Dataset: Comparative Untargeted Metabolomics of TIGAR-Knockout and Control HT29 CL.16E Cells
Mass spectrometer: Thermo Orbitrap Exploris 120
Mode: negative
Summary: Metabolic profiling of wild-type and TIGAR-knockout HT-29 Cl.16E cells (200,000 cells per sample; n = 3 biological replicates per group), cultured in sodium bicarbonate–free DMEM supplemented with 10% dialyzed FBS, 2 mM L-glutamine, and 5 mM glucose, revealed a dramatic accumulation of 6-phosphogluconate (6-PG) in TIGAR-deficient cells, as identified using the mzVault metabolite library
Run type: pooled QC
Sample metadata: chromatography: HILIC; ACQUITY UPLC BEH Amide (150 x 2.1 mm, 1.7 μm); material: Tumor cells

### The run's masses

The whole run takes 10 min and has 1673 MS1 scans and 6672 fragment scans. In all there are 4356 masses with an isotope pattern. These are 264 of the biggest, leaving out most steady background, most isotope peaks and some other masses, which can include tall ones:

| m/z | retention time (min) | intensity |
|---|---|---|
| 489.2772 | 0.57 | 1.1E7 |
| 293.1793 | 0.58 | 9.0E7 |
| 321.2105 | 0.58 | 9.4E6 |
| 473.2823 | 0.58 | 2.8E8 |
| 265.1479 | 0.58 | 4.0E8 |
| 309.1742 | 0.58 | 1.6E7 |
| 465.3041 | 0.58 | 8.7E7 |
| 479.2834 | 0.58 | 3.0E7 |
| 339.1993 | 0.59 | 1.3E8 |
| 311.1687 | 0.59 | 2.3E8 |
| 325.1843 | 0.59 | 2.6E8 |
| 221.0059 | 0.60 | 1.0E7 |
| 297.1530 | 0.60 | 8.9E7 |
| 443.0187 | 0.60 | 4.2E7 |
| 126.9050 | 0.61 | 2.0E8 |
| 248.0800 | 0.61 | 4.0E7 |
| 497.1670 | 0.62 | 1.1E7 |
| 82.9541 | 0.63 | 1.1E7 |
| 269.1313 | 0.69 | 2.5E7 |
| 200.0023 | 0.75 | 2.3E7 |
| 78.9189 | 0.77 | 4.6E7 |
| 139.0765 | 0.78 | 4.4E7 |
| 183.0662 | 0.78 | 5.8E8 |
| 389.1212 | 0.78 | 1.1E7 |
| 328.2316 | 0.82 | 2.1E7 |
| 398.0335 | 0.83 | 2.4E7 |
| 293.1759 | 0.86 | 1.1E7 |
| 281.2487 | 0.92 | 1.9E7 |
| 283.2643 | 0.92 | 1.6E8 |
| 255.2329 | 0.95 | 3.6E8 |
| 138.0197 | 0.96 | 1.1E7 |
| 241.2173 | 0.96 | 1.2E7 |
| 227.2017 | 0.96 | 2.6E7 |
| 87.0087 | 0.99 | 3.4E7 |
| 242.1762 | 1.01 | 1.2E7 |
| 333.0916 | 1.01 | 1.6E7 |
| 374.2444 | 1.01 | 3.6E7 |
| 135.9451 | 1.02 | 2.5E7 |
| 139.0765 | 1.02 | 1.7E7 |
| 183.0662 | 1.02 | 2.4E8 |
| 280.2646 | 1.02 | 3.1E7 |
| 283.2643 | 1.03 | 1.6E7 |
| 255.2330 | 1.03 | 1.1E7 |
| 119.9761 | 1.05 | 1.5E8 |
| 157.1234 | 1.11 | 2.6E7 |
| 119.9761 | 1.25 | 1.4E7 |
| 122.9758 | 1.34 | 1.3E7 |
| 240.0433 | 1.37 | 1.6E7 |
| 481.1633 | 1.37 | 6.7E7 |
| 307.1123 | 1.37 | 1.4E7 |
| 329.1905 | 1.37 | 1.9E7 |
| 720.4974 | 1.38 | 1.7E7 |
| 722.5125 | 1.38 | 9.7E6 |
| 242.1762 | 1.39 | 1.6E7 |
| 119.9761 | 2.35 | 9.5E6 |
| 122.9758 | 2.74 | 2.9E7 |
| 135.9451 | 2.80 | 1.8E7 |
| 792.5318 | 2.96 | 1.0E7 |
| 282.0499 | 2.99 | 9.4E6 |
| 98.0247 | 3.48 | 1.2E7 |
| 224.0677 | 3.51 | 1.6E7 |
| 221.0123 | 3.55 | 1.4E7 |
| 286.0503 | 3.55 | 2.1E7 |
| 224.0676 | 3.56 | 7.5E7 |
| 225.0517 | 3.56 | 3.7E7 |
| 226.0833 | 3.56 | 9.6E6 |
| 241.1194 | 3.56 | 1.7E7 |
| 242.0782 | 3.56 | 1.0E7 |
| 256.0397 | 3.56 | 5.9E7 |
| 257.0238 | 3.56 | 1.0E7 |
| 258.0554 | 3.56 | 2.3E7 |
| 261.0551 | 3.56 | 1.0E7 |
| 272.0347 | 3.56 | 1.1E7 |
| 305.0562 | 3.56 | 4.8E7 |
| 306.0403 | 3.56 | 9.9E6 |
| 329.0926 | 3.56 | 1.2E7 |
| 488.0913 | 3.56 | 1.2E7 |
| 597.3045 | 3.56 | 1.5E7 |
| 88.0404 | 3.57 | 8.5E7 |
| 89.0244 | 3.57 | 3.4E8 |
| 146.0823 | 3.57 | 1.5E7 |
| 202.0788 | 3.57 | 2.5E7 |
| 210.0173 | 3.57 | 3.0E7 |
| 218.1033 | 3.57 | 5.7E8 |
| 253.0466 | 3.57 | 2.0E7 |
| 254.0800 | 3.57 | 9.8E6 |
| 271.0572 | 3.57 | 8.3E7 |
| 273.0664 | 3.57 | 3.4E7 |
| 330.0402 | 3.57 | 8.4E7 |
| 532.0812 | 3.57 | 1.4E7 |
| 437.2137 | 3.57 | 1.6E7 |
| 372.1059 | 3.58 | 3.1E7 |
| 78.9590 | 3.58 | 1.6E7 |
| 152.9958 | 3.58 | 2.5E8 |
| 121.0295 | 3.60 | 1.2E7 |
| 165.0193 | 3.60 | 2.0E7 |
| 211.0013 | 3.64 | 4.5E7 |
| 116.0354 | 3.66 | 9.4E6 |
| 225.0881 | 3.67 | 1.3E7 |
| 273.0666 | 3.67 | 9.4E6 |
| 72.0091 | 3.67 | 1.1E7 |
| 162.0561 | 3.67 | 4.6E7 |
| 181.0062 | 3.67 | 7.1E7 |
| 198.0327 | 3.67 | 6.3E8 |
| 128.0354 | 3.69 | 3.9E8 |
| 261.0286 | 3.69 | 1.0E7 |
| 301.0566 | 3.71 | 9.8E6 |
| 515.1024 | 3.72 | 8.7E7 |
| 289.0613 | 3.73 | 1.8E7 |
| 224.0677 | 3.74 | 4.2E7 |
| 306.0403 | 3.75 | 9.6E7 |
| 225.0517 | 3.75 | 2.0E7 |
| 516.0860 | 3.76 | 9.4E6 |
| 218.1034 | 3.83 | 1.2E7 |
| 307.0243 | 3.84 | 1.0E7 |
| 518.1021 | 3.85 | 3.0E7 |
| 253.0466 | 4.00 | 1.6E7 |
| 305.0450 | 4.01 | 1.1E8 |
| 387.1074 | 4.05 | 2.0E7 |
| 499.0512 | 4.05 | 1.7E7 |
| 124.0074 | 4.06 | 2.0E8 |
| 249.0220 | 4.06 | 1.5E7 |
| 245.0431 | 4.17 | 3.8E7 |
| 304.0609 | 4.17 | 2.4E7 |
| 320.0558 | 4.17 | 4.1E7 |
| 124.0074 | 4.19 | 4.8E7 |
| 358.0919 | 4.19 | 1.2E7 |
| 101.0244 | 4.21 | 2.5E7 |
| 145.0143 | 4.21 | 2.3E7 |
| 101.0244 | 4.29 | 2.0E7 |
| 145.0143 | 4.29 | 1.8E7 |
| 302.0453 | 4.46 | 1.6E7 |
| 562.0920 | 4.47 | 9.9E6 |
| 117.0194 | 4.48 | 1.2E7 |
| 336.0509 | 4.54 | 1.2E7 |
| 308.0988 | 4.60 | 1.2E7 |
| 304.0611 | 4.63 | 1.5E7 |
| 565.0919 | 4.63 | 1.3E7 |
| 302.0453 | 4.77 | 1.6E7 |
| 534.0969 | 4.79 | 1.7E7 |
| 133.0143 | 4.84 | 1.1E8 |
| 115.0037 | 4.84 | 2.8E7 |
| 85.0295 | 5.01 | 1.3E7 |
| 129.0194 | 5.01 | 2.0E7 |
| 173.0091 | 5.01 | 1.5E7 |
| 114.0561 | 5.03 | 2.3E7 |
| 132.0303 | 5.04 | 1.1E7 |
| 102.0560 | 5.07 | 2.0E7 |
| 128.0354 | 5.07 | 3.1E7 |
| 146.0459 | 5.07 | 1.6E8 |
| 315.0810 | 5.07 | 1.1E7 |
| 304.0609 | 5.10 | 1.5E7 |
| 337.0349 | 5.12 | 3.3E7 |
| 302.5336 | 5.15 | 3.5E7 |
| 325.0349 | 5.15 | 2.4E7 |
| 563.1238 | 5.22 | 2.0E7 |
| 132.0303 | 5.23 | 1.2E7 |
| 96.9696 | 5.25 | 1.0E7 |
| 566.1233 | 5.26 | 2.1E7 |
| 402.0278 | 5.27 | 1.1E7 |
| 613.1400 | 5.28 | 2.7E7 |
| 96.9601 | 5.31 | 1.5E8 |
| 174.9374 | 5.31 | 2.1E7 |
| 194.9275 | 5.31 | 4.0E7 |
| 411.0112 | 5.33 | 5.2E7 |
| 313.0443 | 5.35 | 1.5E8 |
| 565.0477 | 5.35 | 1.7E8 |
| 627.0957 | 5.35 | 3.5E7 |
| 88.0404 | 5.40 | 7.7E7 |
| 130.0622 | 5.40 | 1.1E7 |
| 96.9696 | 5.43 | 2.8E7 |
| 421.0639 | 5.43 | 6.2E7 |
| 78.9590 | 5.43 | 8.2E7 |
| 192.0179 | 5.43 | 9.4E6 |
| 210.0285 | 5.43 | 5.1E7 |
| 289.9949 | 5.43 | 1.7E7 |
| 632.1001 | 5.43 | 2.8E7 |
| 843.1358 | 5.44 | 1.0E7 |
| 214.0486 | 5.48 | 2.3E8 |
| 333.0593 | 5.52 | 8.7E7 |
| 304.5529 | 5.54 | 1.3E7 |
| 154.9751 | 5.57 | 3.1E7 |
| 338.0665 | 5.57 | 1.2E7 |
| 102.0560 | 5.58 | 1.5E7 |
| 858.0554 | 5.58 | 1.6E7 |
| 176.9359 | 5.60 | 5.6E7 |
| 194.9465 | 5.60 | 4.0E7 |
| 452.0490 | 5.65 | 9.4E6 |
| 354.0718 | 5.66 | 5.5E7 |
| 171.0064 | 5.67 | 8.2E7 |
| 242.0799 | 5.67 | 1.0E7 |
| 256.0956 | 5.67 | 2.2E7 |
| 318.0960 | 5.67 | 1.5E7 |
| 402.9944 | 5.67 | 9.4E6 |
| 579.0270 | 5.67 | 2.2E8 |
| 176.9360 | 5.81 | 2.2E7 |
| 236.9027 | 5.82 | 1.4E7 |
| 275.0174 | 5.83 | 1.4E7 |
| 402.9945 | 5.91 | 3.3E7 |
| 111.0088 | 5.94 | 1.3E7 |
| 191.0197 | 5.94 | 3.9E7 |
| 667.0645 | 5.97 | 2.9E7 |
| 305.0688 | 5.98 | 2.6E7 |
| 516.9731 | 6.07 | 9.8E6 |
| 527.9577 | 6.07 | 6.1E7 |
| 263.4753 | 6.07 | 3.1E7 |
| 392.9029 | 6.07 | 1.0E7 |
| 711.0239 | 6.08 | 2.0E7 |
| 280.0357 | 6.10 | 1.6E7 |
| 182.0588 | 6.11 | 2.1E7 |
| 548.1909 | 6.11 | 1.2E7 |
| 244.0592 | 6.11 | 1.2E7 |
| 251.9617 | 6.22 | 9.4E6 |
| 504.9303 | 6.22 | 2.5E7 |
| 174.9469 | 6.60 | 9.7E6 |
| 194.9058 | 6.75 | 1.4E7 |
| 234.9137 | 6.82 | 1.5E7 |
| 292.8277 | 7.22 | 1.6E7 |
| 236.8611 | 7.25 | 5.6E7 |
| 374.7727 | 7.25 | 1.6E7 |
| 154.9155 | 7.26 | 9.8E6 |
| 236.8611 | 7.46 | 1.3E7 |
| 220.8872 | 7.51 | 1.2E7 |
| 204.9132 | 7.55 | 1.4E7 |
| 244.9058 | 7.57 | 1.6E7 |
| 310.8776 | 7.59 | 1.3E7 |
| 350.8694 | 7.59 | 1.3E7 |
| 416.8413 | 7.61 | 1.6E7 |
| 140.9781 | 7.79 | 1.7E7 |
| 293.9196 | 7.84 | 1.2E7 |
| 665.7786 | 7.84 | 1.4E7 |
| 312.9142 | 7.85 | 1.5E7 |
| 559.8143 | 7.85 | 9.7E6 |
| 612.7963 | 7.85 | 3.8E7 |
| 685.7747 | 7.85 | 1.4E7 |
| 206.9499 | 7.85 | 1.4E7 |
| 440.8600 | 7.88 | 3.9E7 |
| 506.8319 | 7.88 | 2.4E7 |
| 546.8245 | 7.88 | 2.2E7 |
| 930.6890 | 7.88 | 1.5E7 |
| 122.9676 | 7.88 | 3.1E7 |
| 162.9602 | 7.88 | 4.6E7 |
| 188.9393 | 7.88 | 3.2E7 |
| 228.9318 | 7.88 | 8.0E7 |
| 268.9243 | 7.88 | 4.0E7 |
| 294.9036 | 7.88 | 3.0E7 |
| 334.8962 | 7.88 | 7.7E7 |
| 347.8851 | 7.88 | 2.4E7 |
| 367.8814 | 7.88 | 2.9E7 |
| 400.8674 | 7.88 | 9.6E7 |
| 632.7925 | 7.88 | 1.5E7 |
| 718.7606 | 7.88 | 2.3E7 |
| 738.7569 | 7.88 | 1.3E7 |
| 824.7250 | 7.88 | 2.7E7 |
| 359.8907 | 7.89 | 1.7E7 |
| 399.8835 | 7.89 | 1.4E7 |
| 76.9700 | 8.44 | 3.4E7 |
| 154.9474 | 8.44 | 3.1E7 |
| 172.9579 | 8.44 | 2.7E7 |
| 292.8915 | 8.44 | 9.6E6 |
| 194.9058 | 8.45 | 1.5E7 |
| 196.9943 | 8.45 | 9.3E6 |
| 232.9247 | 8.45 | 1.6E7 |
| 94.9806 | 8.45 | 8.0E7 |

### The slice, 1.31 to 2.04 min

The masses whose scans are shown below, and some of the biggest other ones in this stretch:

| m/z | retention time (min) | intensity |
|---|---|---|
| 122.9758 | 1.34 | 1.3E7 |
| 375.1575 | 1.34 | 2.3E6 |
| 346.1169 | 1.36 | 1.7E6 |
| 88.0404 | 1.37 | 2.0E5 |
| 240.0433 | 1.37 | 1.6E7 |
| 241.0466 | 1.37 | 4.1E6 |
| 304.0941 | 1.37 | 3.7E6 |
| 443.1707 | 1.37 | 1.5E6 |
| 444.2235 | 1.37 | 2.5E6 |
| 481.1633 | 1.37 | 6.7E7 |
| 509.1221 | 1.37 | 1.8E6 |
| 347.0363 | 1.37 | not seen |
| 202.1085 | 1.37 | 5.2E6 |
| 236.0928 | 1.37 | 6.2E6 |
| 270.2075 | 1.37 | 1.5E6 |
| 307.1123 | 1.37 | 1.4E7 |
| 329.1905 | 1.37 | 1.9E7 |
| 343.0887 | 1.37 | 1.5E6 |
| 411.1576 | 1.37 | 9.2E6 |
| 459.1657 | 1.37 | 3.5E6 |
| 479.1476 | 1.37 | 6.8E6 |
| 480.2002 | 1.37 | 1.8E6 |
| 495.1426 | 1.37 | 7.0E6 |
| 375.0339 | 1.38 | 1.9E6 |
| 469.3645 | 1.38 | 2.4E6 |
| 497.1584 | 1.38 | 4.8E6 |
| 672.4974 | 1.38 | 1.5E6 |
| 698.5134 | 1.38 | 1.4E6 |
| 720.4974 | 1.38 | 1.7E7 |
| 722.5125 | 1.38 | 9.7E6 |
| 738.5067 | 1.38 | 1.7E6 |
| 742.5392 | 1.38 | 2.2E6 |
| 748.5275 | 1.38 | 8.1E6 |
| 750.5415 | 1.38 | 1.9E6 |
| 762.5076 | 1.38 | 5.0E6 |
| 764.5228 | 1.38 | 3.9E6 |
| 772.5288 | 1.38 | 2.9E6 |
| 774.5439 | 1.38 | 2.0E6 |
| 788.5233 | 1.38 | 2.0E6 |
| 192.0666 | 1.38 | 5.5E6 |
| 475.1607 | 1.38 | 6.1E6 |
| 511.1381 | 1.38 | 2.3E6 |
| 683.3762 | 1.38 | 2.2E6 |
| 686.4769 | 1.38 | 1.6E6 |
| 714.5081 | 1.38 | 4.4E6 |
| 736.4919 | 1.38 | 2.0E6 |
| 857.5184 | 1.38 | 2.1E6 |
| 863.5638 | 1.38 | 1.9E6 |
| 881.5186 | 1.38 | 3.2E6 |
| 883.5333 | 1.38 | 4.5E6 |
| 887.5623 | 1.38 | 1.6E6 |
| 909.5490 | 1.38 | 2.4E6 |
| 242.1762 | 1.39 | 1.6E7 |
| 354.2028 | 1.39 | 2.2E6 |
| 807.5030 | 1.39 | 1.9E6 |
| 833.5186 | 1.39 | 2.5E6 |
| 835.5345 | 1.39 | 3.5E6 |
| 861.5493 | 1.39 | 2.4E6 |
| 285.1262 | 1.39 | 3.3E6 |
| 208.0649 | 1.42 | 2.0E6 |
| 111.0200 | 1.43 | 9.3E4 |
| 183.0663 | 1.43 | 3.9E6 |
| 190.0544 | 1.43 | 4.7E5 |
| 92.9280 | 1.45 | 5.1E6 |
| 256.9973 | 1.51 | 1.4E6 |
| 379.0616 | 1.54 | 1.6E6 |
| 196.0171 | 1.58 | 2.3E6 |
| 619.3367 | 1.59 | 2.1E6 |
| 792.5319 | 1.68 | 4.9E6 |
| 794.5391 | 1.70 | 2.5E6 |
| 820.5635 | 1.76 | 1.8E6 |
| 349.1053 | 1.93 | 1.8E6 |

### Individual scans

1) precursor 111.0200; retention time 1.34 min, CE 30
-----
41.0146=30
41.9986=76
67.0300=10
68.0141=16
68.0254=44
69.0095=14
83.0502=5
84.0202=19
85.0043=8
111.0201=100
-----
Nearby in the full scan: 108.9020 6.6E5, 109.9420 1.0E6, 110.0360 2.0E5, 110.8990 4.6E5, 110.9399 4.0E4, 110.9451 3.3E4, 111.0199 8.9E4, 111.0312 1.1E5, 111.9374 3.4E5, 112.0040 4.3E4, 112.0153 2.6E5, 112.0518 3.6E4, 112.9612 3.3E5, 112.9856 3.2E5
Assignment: Composition C4H3N2O2-; not identified further. Estimated probability 1.00.
Peak assignments: 111.0201 = C4H3N2O2- (precursor); 85.0043 = C2HN2O2- (C2H2 lost); 69.0095 = C2HN2O- (C2H2O lost); 68.0141 = C3H2NO- (HNCO lost); 67.0300 = C3H3N2- (CO2 lost); 41.9986 = CNO- (C3H3NO lost)

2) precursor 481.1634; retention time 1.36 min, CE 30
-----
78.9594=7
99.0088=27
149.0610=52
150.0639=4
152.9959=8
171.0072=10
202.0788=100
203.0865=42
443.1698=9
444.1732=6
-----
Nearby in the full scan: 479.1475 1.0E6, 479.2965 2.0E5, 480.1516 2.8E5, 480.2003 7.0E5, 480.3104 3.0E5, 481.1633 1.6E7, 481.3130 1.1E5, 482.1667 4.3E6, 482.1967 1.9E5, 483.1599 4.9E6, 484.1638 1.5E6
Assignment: Small ions: 99.0088 C4H3O3-. Candidate ion formulas, none certain: C24H30ClO8-, score 0.49.

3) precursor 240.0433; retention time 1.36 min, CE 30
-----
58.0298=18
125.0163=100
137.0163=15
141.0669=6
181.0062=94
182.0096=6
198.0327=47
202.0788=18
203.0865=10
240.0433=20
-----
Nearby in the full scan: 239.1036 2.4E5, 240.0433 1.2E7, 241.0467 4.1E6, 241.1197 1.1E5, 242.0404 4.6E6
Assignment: Neutral losses: C2H2O to 198.0327. Small ions: 141.0669 C6H9N2O2-, 58.0298 C2H4NO-.

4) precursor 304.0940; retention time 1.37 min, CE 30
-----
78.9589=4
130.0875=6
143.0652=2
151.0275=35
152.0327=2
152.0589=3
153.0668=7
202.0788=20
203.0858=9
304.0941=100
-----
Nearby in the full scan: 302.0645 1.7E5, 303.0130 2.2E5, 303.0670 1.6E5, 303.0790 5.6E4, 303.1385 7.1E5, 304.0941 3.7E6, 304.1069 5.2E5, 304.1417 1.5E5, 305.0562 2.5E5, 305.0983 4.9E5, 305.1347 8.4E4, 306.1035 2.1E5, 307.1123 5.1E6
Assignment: Small ions: 153.0668 C7H9N2O2-, 130.0875 C6H12NO2-.

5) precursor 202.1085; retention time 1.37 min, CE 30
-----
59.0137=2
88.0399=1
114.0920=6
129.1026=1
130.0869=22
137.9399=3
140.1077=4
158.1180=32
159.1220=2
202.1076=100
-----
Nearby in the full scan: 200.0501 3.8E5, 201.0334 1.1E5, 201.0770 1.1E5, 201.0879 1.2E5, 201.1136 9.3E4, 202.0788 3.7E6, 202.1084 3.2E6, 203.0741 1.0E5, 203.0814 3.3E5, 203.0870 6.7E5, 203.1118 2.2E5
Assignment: Likely formula C9H17NO4 ([M-H]-, ion C9H16NO4-). Estimated probability 0.98. Class: Carboxylic acids and derivatives.
Ranked candidates for C9H17NO4 [M-H]-: N-Lactoyl-leucine (N-Lac-Leu), CC(C)CC(NC(=O)C(C)O)C(=O)O (24%); N-Lactoyl-isoleucine (N-Lac-Ile), CCC(C)C(NC(=O)C(C)O)C(=O)O (in silico) (4%); none of these (72%)
Peak assignments: 202.1076 = C9H16NO4- (precursor); 158.1180 = C8H16NO2- (CO2 lost); 140.1077 = C8H14NO- (CH2O3 lost); 130.0869 = C6H12NO2- (C3H4O2 lost); 114.0920 = C6H12NO- (C3H4O3 lost); 88.0399 = C3H6NO2-; 59.0137 = C2H3O2-

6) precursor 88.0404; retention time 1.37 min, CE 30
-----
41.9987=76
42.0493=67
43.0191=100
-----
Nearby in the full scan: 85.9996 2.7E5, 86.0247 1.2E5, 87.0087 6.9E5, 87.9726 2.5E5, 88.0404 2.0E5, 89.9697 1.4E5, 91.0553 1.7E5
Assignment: Composition C3H6NO2-; not identified further. Estimated probability 1.00.
Ranked candidates for C3H7NO2 [M-H]-: Alanine, CC(N)C(=O)O (14%); Lactamide, CC(O)C(N)=O (3%); none of these (83%)
Peak assignments: 43.0191 = C2H3O- (CH3NO lost); 41.9987 = CNO- (C2H6O lost)

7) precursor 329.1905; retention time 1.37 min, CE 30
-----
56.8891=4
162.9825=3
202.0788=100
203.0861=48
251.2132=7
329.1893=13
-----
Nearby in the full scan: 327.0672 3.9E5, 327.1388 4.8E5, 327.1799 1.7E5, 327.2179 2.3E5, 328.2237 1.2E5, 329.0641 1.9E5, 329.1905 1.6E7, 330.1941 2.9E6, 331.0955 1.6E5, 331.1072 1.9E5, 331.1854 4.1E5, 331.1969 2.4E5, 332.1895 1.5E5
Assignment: Likely copper adduct ion: CuC18H34O-. Estimated probability 0.54.

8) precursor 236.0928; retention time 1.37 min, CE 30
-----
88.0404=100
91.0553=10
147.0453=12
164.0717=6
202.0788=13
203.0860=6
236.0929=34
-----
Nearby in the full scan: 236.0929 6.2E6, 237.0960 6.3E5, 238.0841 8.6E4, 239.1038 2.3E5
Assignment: [M-H]- of N-lactoyl-phenylalanine (C12H15NO4); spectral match. CC(O)C(=O)NC(Cc1ccccc1)C(=O)O. Class: Organic acids and derivatives / Carboxylic acids and derivatives.
Peak assignments: 236.0929 = C12H14NO4- (precursor); 164.0717 = C9H10NO2- (piece *NC(Cc1ccccc1)C(=O)O); 147.0453 = C9H7O2- (piece *C(Cc1ccccc1)C(=O)O); 91.0553 = C7H7- (piece *Cc1ccccc1); 88.0404 = C3H6NO2-

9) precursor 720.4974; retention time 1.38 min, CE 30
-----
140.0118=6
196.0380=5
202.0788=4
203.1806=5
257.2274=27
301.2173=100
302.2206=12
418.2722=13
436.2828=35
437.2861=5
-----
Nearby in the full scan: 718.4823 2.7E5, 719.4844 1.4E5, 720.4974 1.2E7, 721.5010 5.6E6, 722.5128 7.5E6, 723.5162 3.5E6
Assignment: Likely formula C41H72NO7P ([M-H]-, ion C41H71NO7P-). Estimated probability 0.99. Class: Glycerophospholipids.
Peak assignments: 436.2828 = C21H43NO6P-; 418.2722 = C21H41NO5P-; 301.2173 = C20H29O2-; 257.2274 = C19H29-; 203.1806 = C15H23-; 196.0380 = C5H11NO5P-; 140.0118 = C2H7NO4P-

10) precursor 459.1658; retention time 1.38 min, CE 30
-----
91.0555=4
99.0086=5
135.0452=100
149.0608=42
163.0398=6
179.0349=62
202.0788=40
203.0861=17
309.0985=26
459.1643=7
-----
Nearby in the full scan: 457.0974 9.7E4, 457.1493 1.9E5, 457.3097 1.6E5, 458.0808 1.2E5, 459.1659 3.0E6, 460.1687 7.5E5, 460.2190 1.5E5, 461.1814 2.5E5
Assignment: Tentative composition C24H27O9-. Estimated probability 0.58.
Peak assignments: 459.1643 = C24H27O9- (precursor); 309.0985 = C15H17O7-; 179.0349 = C9H7O4-; 163.0398 = C9H7O3-; 149.0608 = C9H9O2-; 135.0452 = C8H7O2-; 99.0086 = C4H3O3-; 91.0555 = C7H7-

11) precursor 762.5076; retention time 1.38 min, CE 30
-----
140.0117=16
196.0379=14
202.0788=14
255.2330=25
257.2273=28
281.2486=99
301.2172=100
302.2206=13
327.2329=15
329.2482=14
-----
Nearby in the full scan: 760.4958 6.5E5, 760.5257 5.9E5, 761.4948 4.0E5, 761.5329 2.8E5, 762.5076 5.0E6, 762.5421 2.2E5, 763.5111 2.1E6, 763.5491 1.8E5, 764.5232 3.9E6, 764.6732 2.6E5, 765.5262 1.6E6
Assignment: phosphatidylethanolamine; PE 18:1_20:5; C43H74NO8P; [M-H]-.
Peak assignments: 329.2482 = C22H33O2-; 327.2329 = C22H31O2-; 301.2172 = C20H29O2-; 281.2486 = C18H33O2-; 257.2273 = C19H29-; 255.2330 = C16H31O2-; 196.0379 = C5H11NO5P-; 140.0117 = C2H7NO4P-

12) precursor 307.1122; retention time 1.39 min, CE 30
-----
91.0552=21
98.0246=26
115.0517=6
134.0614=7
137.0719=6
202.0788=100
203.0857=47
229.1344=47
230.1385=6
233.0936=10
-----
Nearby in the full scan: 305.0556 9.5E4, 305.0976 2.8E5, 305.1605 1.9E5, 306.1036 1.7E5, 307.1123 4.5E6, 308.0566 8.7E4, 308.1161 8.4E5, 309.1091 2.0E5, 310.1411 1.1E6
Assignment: Likely benzylpenilloic acid, CC1(C)SC(CNC(=O)Cc2ccccc2)NC1C(=O)O (C15H20N2O3S, [M-H]-). A better scan would help confirm this. Estimated probability 0.73.
Ranked candidates for C15H20N2O3S [M-H]-: benzylpenilloic acid, CC1(C)SC(CNC(=O)Cc2ccccc2)NC1C(=O)O (73%); none of these (27%)
Peak assignments: 233.0936 = C12H13N2O3- (C3H6S lost); 229.1344 = C14H17N2O- (CH2O2S lost); 137.0719 = C7H9N2O-; 134.0614 = C8H8NO- (piece *NC(=O)Cc1ccccc1); 115.0517 = C4H7N2O2-; 98.0246 = C4H4NO2-; 91.0552 = C7H7- (piece *Cc1ccccc1)

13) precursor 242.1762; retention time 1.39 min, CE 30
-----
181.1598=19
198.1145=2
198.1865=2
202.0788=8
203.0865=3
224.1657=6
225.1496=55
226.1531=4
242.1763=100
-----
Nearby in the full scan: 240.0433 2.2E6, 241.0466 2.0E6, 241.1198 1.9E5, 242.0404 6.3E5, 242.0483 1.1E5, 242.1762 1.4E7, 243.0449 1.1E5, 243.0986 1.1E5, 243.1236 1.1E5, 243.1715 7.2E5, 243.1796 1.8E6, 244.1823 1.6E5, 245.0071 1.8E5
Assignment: Likely formula C13H25NO3 ([M-H]-, ion C13H24NO3-). Estimated probability 0.96. Class: Fatty Acyls.
Ranked candidates for C13H25NO3 [M-H]-: 13-amino-13-oxotridecanoic acid, NC(=O)CCCCCCCCCCCC(=O)O (in silico) (18%); none of these (82%)
Peak assignments: 242.1763 = C13H24NO3- (precursor); 225.1496 = C13H21O3- (NH3 lost); 224.1657 = C13H22NO2- (H2O lost); 181.1598 = C12H21O- (CH3NO2 lost)

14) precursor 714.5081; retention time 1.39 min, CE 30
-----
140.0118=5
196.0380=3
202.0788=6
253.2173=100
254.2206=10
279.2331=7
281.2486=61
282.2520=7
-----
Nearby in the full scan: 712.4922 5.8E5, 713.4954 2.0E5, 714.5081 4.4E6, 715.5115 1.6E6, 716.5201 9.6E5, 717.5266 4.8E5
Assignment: Fragments are those of a phosphatidylethanolamine. Mass fits PE 16:1_18:1, C39H74NO8P, as [M-H]-.
Peak assignments: 281.2486 = C18H33O2-; 279.2331 = C18H31O2-; 253.2173 = C16H29O2-; 140.0118 = C2H7NO4P-

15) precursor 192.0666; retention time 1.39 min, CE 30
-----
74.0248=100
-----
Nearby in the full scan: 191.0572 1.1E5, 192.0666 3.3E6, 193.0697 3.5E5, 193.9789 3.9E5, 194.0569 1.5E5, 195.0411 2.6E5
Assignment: Likely Phenylacetylglycine, O=C(O)CNC(=O)Cc1ccccc1 (C10H11NO3, [M-H]-). Estimated probability 0.80.
Ranked candidates for C10H11NO3 [M-H]-: Phenylacetylglycine, O=C(O)CNC(=O)Cc1ccccc1 (80%); none of these (20%)
Peak assignments: 74.0248 = C2H4NO2- glycinate

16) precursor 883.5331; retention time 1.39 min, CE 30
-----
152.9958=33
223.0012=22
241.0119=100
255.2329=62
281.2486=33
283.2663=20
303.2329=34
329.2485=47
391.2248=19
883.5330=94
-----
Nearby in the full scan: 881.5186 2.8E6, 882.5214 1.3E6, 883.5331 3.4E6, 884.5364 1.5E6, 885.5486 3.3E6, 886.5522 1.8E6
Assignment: Level 3: PI 38:5 | C47H81O13P | [M-H]-.
Peak assignments: 883.5330 = C47H80O13P- (precursor); 391.2248 = C19H36O6P-; 329.2485 = C22H33O2-; 303.2329 = C20H31O2-; 281.2486 = C18H33O2-; 255.2329 = C16H31O2-; 241.0119 = C6H10O8P-; 223.0012 = C6H8O7P-; 152.9958 = C3H6O5P-

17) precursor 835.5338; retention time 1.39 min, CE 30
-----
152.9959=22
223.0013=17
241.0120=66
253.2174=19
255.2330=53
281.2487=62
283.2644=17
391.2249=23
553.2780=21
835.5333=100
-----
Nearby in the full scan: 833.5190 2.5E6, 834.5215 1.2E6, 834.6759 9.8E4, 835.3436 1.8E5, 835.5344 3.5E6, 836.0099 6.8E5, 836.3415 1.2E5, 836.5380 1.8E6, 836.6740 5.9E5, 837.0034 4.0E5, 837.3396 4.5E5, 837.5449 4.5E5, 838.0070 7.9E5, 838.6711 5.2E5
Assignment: phosphatidylinositol; PI 16:0_18:1; C43H81O13P; [M-H]-. Double-bond positions are not determined.
Peak assignments: 835.5333 = C43H80O13P- (precursor); 553.2780 = C25H46O11P-; 391.2249 = C19H36O6P-; 283.2644 = C18H35O2-; 281.2487 = C18H33O2-; 255.2330 = C16H31O2-; 253.2174 = C16H29O2-; 241.0120 = C6H10O8P-; 223.0013 = C6H8O7P-; 152.9959 = C3H6O5P-

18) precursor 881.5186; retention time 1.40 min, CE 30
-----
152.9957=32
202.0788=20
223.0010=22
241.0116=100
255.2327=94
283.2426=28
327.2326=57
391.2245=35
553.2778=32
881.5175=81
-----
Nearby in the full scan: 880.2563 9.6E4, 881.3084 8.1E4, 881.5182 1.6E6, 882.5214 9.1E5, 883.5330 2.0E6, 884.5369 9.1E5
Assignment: [M-H]- of PI 16:0_22:6, C47H79O13P (rule-based lipid annotation).
Peak assignments: 881.5175 = C47H78O13P- (precursor); 553.2778 = C25H46O11P-; 391.2245 = C19H36O6P-; 327.2326 = C22H31O2-; 283.2426 = C21H31-; 255.2327 = C16H31O2-; 241.0116 = C6H10O8P-; 223.0010 = C6H8O7P-; 152.9957 = C3H6O5P-

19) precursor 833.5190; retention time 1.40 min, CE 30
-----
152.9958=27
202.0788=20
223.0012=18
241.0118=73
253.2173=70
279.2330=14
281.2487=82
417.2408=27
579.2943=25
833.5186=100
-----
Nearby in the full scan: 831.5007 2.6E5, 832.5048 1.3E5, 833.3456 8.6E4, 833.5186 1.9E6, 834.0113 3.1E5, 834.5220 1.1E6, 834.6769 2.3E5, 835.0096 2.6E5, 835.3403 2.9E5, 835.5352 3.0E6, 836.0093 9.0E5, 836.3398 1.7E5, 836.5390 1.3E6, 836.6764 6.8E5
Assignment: phosphatidylinositol; PI 16:1_18:1; C43H79O13P; [M-H]-.
Peak assignments: 833.5186 = C43H78O13P- (precursor); 579.2943 = C27H48O11P-; 417.2408 = C21H38O6P-; 281.2487 = C18H33O2-; 279.2330 = C18H31O2-; 253.2173 = C16H29O2-; 241.0118 = C6H10O8P-; 223.0012 = C6H8O7P-; 152.9958 = C3H6O5P-

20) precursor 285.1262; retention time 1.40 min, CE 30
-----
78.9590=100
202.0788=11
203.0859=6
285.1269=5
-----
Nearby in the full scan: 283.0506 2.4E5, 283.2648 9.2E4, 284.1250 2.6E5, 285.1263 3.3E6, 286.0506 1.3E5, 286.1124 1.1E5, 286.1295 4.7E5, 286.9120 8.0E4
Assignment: Tentative composition C14H22O4P-. Estimated probability 0.64. Class: Organic phosphoric acids and derivatives.
Ranked candidates for C14H23O4P [M-H]-: (2,4-ditert-butylphenyl) dihydrogen phosphate, CC(C)(C)c1ccc(OP(=O)(O)O)c(C(C)(C)C)c1 (15%); (4-octylphenyl) dihydrogen phosphate, CCCCCCCCc1ccc(OP(=O)(O)O)cc1 (4%); none of these (81%)
Peak assignments: 285.1269 = C14H22O4P- (precursor); 78.9590 = O3P-

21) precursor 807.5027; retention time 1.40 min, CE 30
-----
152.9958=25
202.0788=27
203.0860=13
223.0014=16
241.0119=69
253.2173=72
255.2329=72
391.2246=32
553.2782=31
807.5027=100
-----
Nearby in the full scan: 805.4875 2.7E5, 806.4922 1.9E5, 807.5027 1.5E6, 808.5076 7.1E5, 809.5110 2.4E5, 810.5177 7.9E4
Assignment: Lipid: PI 16:0_16:1 (C41H77O13P, [M-H]-).
Peak assignments: 807.5027 = C41H76O13P- (precursor); 553.2782 = C25H46O11P-; 391.2246 = C19H36O6P-; 255.2329 = C16H31O2-; 253.2173 = C16H29O2-; 241.0119 = C6H10O8P-; 223.0014 = C6H8O7P-; 152.9958 = C3H6O5P-

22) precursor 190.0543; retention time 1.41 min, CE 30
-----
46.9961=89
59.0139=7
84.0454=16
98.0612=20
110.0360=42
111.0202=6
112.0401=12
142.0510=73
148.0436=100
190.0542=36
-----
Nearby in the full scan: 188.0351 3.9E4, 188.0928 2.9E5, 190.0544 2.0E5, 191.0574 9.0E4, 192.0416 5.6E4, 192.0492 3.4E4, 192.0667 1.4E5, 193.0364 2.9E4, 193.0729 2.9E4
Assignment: [M-H]-, C7H13NO3S, CSCCC(N=C(C)O)C(=O)O, N-acetyl-dl-methionine [level 2]. Compound class: Organic acids and derivatives / Carboxylic acids and derivatives.
Peak assignments: 190.0542 = C7H12NO3S- (precursor); 148.0436 = C5H10NO2S- (C2H2O lost); 142.0510 = C6H8NO3- (CH4S lost); 98.0612 = C5H8NO- (C2H4O2S lost); 84.0454 = C4H6NO-; 46.9961 = CH3S-

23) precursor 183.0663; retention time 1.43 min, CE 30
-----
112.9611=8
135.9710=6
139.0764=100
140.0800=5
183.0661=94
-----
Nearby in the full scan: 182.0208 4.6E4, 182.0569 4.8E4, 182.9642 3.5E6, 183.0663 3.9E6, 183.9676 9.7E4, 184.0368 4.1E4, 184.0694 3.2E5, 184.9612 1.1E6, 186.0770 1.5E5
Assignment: Likely formula C9H12O4 ([M-H]-, ion C9H11O4-). Estimated probability 0.99.
Peak assignments: 183.0661 = C9H11O4- (precursor); 139.0764 = C8H11O2- (CO2 lost)

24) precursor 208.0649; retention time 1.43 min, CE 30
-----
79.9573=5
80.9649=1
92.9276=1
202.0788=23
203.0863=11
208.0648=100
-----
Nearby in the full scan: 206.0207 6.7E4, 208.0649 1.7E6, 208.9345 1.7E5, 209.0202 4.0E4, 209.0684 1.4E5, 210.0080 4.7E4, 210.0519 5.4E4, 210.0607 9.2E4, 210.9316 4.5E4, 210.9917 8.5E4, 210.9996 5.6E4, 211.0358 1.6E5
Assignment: Tentative composition C7H14NO4S-.

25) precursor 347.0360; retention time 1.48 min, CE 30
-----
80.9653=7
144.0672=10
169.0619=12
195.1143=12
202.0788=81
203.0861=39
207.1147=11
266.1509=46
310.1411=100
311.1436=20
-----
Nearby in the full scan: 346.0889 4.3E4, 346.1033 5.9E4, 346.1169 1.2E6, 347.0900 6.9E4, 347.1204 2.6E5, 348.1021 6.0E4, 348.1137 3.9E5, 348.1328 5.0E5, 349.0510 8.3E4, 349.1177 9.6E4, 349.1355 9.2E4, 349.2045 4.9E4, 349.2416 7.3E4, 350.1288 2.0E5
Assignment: Unknown.

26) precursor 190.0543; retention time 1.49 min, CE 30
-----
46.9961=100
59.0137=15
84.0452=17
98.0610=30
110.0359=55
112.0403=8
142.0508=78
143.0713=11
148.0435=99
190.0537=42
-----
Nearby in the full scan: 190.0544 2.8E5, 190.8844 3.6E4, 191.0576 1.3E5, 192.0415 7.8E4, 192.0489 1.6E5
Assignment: [M-H]- of C7H13NO3S. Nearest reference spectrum N-acetyl-dl-methionine, CSCCC(N=C(C)O)C(=O)O; the fit is partial, so an isomer is as likely.
Peak assignments: 190.0537 = C7H12NO3S- (precursor); 148.0435 = C5H10NO2S- (C2H2O lost); 142.0508 = C6H8NO3- (CH4S lost); 98.0610 = C5H8NO- (C2H4O2S lost); 84.0452 = C4H6NO-; 46.9961 = CH3S-

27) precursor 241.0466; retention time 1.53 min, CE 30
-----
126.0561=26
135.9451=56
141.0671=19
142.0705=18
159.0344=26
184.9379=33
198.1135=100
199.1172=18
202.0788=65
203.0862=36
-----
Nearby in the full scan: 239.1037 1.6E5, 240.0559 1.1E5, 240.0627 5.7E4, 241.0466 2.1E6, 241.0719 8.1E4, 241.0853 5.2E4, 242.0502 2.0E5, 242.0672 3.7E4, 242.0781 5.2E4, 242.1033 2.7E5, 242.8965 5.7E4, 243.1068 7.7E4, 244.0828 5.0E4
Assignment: Composition C9H9N2O6-; not identified further. A better scan would help confirm this. Much of the strong signal is not assigned to this ion.

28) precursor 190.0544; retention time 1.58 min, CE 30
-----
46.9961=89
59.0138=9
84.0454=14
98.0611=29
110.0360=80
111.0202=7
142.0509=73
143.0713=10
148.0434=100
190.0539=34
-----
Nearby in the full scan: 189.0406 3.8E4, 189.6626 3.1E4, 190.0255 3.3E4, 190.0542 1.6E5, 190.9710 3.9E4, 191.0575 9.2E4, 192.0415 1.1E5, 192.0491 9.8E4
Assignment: Neutral losses: C2H2O to 148.0434, CH4S to 142.0509. Small ions: 143.0713 C7H11O3-, 142.0509 C6H8NO3-, 98.0611 C5H8NO-, 84.0454 C4H6NO-, 59.0138 C2H3O2-.

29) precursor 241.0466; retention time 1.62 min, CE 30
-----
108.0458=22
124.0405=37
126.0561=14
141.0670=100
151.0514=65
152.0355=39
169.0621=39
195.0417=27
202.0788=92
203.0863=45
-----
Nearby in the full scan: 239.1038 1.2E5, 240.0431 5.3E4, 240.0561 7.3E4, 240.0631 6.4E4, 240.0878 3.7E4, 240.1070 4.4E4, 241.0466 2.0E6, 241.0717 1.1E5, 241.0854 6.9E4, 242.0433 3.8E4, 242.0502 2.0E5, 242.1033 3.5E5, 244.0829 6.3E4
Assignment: Composition C9H9N2O6-; not identified further. Estimated probability 0.98. Class: Carboxylic acids and derivatives.
Peak assignments: 195.0417 = C8H7N2O4- (CH2O2 lost); 169.0621 = C7H9N2O3- (C2O3 lost); 152.0355 = C7H6NO3- (C2H3NO3 lost); 151.0514 = C7H7N2O2- (C2H2O4 lost); 141.0670 = C6H9N2O2- (C3O4 lost); 126.0561 = C6H8NO2-; 124.0405 = C6H6NO2-; 108.0458 = C6H6NO-

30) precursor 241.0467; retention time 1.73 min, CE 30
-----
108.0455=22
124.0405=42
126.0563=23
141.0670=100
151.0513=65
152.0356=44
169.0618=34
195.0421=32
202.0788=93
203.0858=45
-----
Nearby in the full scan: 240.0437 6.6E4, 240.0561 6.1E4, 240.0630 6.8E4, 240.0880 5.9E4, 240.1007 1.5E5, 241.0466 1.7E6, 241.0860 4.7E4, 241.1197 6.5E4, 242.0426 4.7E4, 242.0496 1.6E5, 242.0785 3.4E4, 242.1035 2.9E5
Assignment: Composition C9H9N2O6-; not identified further. Estimated probability 0.98. Class: Carboxylic acids and derivatives.
Peak assignments: 195.0421 = C8H7N2O4- (CH2O2 lost); 169.0618 = C7H9N2O3- (C2O3 lost); 152.0356 = C7H6NO3- (C2H3NO3 lost); 151.0513 = C7H7N2O2- (C2H2O4 lost); 141.0670 = C6H9N2O2- (C3O4 lost); 126.0563 = C6H8NO2-; 124.0405 = C6H6NO2-; 108.0455 = C6H6NO-

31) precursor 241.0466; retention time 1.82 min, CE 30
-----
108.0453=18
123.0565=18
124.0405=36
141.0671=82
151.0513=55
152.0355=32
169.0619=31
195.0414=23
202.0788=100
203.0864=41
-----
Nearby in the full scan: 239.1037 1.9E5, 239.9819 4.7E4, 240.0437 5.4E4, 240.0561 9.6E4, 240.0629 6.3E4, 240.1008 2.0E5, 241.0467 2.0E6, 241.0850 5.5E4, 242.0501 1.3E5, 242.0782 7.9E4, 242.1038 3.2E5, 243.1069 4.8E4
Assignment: Composition C9H9N2O6-; not identified further. Estimated probability 0.98. Class: Carboxylic acids and derivatives.
Peak assignments: 195.0414 = C8H7N2O4- (CH2O2 lost); 169.0619 = C7H9N2O3- (C2O3 lost); 152.0355 = C7H6NO3- (C2H3NO3 lost); 151.0513 = C7H7N2O2- (C2H2O4 lost); 141.0671 = C6H9N2O2- (C3O4 lost); 124.0405 = C6H6NO2-; 123.0565 = C6H7N2O-; 108.0453 = C6H6NO-

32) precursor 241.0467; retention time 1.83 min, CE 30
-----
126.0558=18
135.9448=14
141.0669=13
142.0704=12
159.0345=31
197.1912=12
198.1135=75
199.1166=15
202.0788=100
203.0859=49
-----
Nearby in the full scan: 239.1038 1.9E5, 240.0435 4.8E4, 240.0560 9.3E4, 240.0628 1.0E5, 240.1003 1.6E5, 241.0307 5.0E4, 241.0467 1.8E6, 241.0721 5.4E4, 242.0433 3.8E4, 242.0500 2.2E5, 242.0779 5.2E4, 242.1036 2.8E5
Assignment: Composition C9H9N2O6-; not identified further. A better scan would help confirm this. Much of the strong signal is not assigned to this ion.

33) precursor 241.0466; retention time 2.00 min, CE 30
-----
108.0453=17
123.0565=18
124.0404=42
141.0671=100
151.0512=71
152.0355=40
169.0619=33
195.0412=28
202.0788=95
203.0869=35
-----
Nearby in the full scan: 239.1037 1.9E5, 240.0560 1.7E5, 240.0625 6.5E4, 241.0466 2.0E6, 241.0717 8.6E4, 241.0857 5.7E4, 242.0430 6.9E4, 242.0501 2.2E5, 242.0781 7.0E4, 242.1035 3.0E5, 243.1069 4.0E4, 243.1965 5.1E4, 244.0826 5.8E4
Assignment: Composition C9H9N2O6-; not identified further. Estimated probability 0.98. Class: Carboxylic acids and derivatives.
Peak assignments: 195.0412 = C8H7N2O4- (CH2O2 lost); 169.0619 = C7H9N2O3- (C2O3 lost); 152.0355 = C7H6NO3- (C2H3NO3 lost); 151.0512 = C7H7N2O2- (C2H2O4 lost); 141.0671 = C6H9N2O2- (C3O4 lost); 124.0404 = C6H6NO2-; 123.0565 = C6H7N2O-; 108.0453 = C6H6NO-

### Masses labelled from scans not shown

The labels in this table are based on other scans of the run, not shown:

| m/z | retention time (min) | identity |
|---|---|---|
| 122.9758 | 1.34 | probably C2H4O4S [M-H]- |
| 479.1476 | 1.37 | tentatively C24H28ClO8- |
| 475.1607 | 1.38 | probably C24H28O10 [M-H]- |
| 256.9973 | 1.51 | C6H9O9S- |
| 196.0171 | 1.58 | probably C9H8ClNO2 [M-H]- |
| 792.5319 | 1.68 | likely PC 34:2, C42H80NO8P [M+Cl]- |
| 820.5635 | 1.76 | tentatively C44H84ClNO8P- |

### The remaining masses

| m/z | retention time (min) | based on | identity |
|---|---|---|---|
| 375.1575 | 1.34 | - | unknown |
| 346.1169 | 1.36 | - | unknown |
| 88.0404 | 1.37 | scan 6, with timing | C3H6NO2-, probably an in-source fragment of the molecule that gives 236.0928 (putatively N-lactoyl-phenylalanine) |
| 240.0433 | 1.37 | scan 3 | unknown |
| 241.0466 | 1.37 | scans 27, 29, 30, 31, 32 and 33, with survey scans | probably an isotope peak of 240.0433, and not the ion that its scan alone suggests |
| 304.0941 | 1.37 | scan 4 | unknown |
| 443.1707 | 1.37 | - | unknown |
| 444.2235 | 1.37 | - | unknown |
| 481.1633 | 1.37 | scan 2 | unknown |
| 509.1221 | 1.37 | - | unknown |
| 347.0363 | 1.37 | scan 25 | unknown |
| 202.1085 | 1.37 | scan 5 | probably C9H17NO4 [M-H]- |
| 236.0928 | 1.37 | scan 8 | putatively N-lactoyl-phenylalanine, C12H15NO4 [M-H]- |
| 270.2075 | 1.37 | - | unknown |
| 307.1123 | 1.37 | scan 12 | likely benzylpenilloic acid, C15H20N2O3S [M-H]- |
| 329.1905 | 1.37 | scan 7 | probably a copper adduct ion |
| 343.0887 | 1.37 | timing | probably [M+Cl]- of the molecule that gives 307.1123 (likely benzylpenilloic acid) |
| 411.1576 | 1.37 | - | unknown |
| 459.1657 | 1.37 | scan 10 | tentatively C24H27O9- |
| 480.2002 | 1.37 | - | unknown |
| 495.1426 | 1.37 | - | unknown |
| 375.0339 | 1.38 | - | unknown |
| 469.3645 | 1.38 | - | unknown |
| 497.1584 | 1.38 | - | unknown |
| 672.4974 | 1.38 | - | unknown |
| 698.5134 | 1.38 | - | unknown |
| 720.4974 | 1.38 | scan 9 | probably C41H72NO7P [M-H]- |
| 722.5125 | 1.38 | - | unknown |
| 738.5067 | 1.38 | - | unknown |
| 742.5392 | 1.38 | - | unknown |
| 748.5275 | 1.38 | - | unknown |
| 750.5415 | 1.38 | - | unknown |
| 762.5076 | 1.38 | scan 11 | PE 18:1_20:5, C43H74NO8P [M-H]- |
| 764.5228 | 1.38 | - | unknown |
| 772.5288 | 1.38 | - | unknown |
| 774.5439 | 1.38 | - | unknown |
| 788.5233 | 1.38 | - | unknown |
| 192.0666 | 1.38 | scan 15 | likely Phenylacetylglycine, C10H11NO3 [M-H]- |
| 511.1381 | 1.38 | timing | probably [M+Cl]- of the molecule that gives 475.1607 (C24H28O10) |
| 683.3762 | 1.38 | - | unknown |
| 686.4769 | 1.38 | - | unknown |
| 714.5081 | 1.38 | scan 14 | PE 16:1_18:1, C39H74NO8P [M-H]- |
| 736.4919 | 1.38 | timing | probably [M+Na-2H]- of the molecule that gives 714.5081 (PE 16:1_18:1) |
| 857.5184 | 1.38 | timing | probably [M+Na-2H]- of the molecule that gives 835.5345 (PI 16:0_18:1) |
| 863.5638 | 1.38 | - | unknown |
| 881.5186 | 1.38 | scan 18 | PI 16:0_22:6, C47H79O13P [M-H]- |
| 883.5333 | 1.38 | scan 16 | PI 38:5, C47H81O13P [M-H]- |
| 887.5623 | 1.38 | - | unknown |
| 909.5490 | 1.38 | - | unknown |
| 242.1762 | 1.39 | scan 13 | probably C13H25NO3 [M-H]- |
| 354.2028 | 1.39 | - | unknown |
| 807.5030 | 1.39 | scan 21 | PI 16:0_16:1, C41H77O13P [M-H]- |
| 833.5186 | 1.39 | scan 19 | PI 16:1_18:1, C43H79O13P [M-H]- |
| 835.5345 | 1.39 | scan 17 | PI 16:0_18:1, C43H81O13P [M-H]- |
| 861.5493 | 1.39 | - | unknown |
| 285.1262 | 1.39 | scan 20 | tentatively C14H22O4P- |
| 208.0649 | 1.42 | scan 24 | tentatively C7H14NO4S- |
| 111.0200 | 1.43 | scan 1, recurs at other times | C4H3N2O2- (perhaps background, or a peak's tail) |
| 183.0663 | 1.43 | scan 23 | probably C9H12O4 [M-H]- |
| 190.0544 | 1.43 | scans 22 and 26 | putatively N-acetyl-dl-methionine, C7H13NO3S [M-H]- |
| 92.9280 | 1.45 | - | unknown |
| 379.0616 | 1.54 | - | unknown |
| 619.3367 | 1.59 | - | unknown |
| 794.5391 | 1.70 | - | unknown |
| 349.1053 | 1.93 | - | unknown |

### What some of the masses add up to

- At 1.37 min, 2 masses probably come from one molecule, likely benzylpenilloic acid (C15H20N2O3S): 307.1123 [M-H]- and 343.0887 [M+Cl]-.
- At 1.37 min, 2 masses probably come from one molecule, putatively N-lactoyl-phenylalanine (C12H15NO4): 236.0928 [M-H]- and 88.0404 fragment.
- At 1.38 min, 2 masses probably come from one molecule, PE 16:1_18:1 (C39H74NO8P): 714.5081 [M-H]- and 736.4919 [M+Na-2H]-.
- At 1.38 min, 2 masses probably come from one molecule, C24H28O10: 475.1607 [M-H]- and 511.1381 [M+Cl]-.
- At 1.39 min, 2 masses probably come from one molecule, PI 16:0_18:1 (C43H81O13P): 835.5345 [M-H]- and 857.5184 [M+Na-2H]-.